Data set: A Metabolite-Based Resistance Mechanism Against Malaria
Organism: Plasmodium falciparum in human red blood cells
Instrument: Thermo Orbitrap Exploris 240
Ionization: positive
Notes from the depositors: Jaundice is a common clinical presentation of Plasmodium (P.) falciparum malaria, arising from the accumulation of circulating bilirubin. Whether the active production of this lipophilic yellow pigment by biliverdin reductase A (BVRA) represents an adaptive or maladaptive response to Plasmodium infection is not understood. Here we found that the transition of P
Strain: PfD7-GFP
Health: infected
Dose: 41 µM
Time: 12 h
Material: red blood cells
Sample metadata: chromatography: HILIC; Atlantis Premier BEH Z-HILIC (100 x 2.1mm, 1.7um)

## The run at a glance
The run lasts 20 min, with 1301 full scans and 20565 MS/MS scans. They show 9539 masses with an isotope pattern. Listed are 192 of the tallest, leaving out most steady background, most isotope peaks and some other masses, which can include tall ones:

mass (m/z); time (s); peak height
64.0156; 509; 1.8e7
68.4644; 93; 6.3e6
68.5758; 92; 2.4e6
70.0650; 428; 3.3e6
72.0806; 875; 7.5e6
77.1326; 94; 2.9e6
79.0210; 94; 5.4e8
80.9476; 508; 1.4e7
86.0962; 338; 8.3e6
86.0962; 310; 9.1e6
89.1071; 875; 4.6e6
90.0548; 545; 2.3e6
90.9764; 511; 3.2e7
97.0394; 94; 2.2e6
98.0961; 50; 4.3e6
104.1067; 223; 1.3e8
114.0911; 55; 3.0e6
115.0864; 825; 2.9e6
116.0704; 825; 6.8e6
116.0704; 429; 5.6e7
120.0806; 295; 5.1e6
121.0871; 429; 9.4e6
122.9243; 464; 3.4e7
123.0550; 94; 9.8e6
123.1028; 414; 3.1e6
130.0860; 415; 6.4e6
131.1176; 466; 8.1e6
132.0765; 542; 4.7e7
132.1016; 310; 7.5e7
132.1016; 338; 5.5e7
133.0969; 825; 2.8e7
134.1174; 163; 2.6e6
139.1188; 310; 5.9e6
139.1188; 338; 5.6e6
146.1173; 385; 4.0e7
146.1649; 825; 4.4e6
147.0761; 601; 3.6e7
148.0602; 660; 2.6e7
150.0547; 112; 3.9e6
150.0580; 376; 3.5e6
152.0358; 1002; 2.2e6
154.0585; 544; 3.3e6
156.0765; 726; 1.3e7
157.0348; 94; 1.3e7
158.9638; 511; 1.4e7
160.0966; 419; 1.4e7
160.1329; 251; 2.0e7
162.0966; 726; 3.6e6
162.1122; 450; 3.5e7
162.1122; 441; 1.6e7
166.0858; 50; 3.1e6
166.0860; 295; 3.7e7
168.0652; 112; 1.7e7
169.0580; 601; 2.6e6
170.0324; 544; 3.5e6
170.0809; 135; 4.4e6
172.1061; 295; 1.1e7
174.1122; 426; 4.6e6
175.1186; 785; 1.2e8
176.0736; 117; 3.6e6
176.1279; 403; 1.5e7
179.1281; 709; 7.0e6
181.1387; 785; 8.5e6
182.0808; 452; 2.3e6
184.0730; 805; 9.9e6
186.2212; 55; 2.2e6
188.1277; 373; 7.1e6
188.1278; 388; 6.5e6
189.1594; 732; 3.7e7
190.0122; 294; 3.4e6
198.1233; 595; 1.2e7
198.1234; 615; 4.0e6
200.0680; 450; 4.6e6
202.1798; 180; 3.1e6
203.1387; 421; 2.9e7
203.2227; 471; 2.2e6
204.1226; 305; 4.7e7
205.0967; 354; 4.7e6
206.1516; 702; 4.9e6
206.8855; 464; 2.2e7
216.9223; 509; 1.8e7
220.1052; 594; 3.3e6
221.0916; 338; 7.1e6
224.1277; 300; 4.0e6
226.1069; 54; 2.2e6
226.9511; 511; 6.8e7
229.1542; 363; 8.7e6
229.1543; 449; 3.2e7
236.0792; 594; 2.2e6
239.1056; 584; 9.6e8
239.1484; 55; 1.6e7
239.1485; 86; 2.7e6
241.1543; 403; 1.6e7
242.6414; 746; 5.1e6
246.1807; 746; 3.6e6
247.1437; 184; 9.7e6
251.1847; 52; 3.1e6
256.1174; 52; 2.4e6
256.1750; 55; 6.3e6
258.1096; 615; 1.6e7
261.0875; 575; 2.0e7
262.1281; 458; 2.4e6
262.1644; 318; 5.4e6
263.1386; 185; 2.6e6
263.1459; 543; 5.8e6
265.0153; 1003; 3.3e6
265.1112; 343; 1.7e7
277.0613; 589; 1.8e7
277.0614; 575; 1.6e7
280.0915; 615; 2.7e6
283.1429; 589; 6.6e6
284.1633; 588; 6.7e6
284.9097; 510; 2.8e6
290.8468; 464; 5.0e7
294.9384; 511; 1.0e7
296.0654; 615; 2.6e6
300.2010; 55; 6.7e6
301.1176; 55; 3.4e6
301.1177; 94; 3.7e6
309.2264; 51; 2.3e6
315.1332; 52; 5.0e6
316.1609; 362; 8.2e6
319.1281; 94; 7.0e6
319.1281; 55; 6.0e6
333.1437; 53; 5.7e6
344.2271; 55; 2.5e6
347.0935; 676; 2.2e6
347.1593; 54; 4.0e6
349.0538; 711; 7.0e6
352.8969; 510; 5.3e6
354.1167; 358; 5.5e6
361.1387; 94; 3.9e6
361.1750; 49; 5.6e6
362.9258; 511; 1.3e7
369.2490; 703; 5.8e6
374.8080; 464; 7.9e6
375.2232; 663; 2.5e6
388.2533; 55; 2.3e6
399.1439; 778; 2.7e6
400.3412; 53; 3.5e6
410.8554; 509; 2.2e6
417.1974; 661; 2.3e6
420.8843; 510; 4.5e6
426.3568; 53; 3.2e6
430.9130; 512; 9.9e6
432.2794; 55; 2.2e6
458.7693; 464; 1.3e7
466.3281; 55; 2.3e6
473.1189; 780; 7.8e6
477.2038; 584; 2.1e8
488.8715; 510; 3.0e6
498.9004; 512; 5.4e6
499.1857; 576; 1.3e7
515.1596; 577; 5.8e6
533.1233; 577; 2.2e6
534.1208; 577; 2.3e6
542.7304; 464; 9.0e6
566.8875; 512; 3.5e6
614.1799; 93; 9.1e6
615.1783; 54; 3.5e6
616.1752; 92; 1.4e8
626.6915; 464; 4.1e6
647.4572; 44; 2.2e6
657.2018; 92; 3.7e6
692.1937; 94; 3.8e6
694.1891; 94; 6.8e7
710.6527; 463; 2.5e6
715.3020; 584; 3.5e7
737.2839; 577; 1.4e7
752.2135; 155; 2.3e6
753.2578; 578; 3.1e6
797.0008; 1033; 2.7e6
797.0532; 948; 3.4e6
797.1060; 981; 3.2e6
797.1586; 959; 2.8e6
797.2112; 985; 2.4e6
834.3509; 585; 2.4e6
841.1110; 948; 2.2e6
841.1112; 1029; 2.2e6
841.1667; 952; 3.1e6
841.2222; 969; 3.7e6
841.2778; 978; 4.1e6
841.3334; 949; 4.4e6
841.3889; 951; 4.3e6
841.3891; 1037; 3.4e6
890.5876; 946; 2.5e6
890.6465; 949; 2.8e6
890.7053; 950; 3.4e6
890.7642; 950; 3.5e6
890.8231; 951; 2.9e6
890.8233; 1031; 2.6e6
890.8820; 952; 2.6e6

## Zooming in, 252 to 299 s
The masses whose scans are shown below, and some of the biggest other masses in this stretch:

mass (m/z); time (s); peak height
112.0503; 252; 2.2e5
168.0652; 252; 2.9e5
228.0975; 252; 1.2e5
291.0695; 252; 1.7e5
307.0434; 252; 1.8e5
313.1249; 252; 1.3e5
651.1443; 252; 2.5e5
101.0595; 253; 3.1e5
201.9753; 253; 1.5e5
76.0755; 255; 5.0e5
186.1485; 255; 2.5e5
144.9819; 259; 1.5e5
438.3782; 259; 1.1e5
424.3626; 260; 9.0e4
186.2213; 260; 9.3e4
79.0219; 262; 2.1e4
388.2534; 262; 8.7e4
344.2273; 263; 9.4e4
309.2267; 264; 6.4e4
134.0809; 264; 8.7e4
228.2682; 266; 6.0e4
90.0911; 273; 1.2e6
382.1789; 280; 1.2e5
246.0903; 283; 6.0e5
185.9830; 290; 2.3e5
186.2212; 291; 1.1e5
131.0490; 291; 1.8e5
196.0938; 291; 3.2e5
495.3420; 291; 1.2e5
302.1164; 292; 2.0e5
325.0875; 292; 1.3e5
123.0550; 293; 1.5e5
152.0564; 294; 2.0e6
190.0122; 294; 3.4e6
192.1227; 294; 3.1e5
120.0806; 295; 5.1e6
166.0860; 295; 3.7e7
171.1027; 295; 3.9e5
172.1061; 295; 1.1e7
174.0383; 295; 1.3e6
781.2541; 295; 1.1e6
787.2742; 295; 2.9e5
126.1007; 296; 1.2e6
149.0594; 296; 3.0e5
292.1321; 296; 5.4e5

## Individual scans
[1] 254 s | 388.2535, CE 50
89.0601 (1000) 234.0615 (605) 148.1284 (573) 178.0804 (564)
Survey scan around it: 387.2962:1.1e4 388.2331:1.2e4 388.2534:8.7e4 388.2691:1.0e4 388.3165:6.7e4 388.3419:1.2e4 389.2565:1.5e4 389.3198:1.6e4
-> Likely Octaethylene glycol, OCCOCCOCCOCCOCCOCCOCCOCCO (C16H34O9, [M+NH4]+). Much of the strong signal is not assigned to this ion. The spectrum may be mixed.

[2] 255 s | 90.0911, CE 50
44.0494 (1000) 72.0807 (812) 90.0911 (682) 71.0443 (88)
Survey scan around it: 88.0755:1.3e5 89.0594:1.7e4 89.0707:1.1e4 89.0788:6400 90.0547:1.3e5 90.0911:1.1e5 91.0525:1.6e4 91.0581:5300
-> Ion C4H12NO+, likely [M+H]+ of C4H11NO; structure open. The spectrum may be mixed.
Structure candidates for C4H11NO [M+H]+, most likely first:
- 0.41 Dimethylethanolamine, CN(C)CCO
- 0.10 2-(ethylamino)ethanol, CCNCCO
- 0.04 propan-2-yloxymethanamine, CC(C)OCN
- 0.45 other
Peaks:
- 90.0911 = C4H12NO+ precursor
- 72.0807 = C4H10N+ (H2O lost)
- 44.0494 = C2H6N+ (C2H6O lost)

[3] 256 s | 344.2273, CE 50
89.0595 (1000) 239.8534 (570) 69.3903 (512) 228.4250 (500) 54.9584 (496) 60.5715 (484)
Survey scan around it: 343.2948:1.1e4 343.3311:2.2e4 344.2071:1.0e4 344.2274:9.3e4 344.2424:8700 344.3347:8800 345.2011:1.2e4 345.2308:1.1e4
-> Tentatively heptaethylene glycol, OCCOCCOCCOCCOCCOCCOCCO (C14H30O8, [M+NH4]+). Much of the strong signal is not assigned to this ion.

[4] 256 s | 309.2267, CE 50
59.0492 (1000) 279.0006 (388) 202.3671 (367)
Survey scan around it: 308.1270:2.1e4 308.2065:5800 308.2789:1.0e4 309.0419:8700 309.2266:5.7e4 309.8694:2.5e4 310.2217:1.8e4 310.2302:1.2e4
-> Tentatively PPG (5), CC(O)COC(C)COC(C)COC(C)COC(C)CO (C15H32O6, [M+H]+). Class: Organooxygen compounds. A better scan would help confirm this.
Structure candidates for C15H32O6 [M+H]+, most likely first:
- 0.63 PPG (5), CC(O)COC(C)COC(C)COC(C)COC(C)CO
- 0.17 CC(O)COC(C)COCC(C)OCC(C)OCC(C)O
- 0.03 CC(O)COCC(C)OC(C)COCC(C)OC(C)CO
- 0.17 other
Peaks:
- 59.0492 = C3H7O+

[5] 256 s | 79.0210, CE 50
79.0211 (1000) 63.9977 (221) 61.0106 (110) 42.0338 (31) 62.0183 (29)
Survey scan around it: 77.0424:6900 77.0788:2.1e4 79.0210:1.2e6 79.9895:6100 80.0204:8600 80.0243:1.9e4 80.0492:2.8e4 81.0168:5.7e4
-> Likely Dimethyl sulfoxide, C[S+](C)[O-] (C2H6OS, [M+H]+).
Structure candidates for C2H6OS [M+H]+, most likely first:
- 0.90 Dimethyl sulfoxide, C[S+](C)[O-]
- 0.10 other
Peaks:
- 79.0211 = C2H7OS+ precursor
- 61.0106 = C2H5S+ (H2O lost)

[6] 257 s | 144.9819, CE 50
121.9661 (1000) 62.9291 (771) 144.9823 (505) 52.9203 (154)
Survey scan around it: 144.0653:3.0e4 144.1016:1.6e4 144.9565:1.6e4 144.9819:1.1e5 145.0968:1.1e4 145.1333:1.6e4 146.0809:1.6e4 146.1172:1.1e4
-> Reads as inorganic or metal-containing ion. A better scan would help confirm this.

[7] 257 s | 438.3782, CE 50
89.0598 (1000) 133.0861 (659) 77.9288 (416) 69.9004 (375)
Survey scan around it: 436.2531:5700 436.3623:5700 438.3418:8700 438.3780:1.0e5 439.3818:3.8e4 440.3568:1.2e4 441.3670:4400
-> Best ion formula, uncertain: C23H52NO6+.
Structure candidates for C23H48O6 [M+NH4]+, most likely first:
- 0.28 2-[2-[2-[2-(2-tridecoxyethoxy)ethoxy]ethoxy]ethoxy]ethanol, CCCCCCCCCCCCCOCCOCCOCCOCCOCCO
- 0.72 other

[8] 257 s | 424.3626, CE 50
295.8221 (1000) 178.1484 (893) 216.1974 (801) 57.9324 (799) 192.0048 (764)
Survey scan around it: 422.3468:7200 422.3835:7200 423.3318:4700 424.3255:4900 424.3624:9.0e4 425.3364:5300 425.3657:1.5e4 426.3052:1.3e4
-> Best ion formula, uncertain: C22H50NO6+. A better scan would help confirm this. Much of the strong signal is not assigned to this ion.

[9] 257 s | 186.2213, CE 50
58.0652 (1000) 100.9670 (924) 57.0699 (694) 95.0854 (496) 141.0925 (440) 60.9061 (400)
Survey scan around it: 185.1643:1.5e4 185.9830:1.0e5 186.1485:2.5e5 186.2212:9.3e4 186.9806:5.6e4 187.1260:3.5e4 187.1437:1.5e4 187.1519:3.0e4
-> The ion is C12H28N+. The spectrum may be mixed.

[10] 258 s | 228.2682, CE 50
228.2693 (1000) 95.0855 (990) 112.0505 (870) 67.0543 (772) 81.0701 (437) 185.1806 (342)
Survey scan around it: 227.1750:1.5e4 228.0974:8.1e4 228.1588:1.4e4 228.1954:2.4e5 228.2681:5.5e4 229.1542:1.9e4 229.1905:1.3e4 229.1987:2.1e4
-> Best ion formula, uncertain: C15H34N+. The spectrum may be mixed.

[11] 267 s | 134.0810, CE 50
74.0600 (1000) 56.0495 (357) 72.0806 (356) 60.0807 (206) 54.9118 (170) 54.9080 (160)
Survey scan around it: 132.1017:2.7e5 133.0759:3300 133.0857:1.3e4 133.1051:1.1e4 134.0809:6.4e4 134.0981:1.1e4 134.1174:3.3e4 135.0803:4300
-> Ion C5H12NO3+, likely [M+H]+ of C5H11NO3; structure open. Class: Carboxylic acids and derivatives.
Peaks:
- 74.0600 = C3H8NO+ (C2H4O2 lost)
- 72.0806 = C4H10N+ (CH2O3 lost)
- 60.0807 = C3H10N+ (C2H2O3 lost)
- 56.0495 = C3H6N+ (C2H6O3 lost)

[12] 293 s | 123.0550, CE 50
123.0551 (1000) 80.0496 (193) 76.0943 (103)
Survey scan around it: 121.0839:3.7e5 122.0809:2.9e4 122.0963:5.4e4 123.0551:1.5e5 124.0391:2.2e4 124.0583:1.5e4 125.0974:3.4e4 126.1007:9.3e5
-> Tentatively Nicotinamide, NC(=O)c1cccnc1 (C6H6N2O, [M+H]+). A better scan would help confirm this.
Structure candidates for C6H6N2O [M+H]+, most likely first:
- 0.50 Nicotinamide, NC(=O)c1cccnc1
- 0.12 Isonicotinamide, NC(=O)c1ccncc1
- 0.38 other
Peaks:
- 123.0551 = C6H7N2O+ precursor
- 80.0496 = C5H6N+ (HNCO lost)

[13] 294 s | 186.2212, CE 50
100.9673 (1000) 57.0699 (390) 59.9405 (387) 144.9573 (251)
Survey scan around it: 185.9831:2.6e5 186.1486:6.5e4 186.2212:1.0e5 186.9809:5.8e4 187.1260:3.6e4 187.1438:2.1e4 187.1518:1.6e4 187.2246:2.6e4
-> Best ion formula, uncertain: C12H28N+. Much of the strong signal is not assigned to this ion. The spectrum may be mixed.

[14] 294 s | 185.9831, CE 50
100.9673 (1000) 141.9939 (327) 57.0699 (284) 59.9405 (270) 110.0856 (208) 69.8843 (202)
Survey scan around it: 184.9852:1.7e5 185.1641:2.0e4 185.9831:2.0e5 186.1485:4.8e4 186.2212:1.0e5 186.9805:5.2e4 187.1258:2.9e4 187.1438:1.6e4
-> Reads as inorganic or metal-containing ion.

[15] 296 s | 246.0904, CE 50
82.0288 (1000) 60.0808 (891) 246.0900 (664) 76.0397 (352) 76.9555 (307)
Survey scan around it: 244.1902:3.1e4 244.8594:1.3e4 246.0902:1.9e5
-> The ion is C9H16N3O3S+. Class: Carboxylic acids and derivatives. A better scan would help confirm this.
Structure candidates for C9H15N3O3S [M+H]+, most likely first:
- 0.07 C[N+](C)(C)C(CC1NC(=S)NC1=O)C(=O)[O-] (in silico)
- 0.05 C[N+](C)(C)C(C(=O)[O-])C(O)c1c[nH]c(=S)[nH]1
- 0.88 other
Peaks:
- 246.0900 = C9H16N3O3S+ precursor
- 82.0288 = C4H4NO+ (C5H12N2O2S lost)
- 76.0397 = C2H6NO2+ (C7H10N2OS lost)
- 60.0808 = C3H10N+ (C6H6N2O3S lost)

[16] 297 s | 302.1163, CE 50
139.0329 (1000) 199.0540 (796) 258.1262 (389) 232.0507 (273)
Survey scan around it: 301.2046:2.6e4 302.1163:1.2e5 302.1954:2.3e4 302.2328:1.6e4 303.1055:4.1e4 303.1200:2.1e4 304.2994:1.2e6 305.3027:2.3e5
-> Best ion formula, uncertain: C12H20N3O4S+.
Peaks:
- 258.1262 = C11H20N3O2S+ (CO2 lost)
- 232.0507 = C8H12N2O4S+•
- 199.0540 = C8H11N2O2S+ (C4H9NO2 lost)
- 139.0329 = C6H7N2S+ (C6H13NO4 lost)

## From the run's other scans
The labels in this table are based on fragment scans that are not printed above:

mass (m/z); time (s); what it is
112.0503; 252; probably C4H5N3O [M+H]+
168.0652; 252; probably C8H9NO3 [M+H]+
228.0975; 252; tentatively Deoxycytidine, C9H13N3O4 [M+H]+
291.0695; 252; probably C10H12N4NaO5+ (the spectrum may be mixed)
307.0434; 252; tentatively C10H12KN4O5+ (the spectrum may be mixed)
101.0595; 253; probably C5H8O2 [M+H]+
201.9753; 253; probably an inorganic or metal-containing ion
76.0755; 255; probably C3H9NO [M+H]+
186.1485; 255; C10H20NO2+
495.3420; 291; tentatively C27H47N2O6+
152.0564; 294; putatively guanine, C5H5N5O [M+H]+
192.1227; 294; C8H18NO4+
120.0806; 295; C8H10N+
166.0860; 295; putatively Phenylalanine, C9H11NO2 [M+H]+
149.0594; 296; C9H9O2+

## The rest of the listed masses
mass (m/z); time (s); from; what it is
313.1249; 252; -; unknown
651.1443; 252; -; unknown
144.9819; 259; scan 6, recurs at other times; probably an inorganic or metal-containing ion (perhaps background, or a peak's tail)
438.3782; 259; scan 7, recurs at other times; tentatively C23H52NO6+ (perhaps background, or a peak's tail)
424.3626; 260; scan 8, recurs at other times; tentatively C22H50NO6+ (the spectrum may be mixed) (perhaps background, or a peak's tail)
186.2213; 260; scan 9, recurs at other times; probably C12H28N+ (the spectrum may be mixed) (perhaps background, or a peak's tail)
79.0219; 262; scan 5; likely Dimethyl sulfoxide, C2H6OS [M+H]+, usually a lab contaminant
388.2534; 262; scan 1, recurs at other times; likely Octaethylene glycol, C16H34O9 [M+NH4]+ (the spectrum may be mixed), usually a lab contaminant (perhaps background, or a peak's tail)
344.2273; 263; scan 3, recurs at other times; tentatively heptaethylene glycol, C14H30O8 [M+NH4]+ (the spectrum may be mixed), usually a lab contaminant (perhaps background, or a peak's tail)
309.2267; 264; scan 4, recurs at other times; tentatively PPG (5), C15H32O6 [M+H]+, usually a lab contaminant (perhaps background, or a peak's tail)
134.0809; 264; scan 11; probably C5H11NO3 [M+H]+
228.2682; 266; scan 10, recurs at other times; tentatively C15H34N+ (the spectrum may be mixed) (perhaps background, or a peak's tail)
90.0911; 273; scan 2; probably C4H11NO [M+H]+ (the spectrum may be mixed)
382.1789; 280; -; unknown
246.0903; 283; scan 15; probably C9H16N3O3S+
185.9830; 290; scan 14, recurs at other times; probably an inorganic or metal-containing ion (perhaps background, or a peak's tail)
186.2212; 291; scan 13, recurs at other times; tentatively C12H28N+ (the spectrum may be mixed) (perhaps background, or a peak's tail)
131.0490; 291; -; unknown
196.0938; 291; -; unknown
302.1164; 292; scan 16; tentatively C12H20N3O4S+
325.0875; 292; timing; probably [2M+Na]+ of the molecule that gives 152.0564 (putatively guanine)
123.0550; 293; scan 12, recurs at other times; tentatively Nicotinamide, C6H6N2O [M+H]+ (perhaps background, or a peak's tail)
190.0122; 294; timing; probably [M+K]+ of the molecule that gives 152.0564 (putatively guanine)
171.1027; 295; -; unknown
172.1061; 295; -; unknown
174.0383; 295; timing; probably [M+Na]+ of the molecule that gives 152.0564 (putatively guanine)
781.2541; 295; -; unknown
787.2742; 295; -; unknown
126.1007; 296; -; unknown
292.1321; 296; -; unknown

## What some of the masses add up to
- At 294 s, 4 masses probably come from one molecule, putatively guanine (C5H5N5O): 152.0564 [M+H]+, 174.0383 [M+Na]+, 190.0122 [M+K]+ and 325.0875 [2M+Na]+.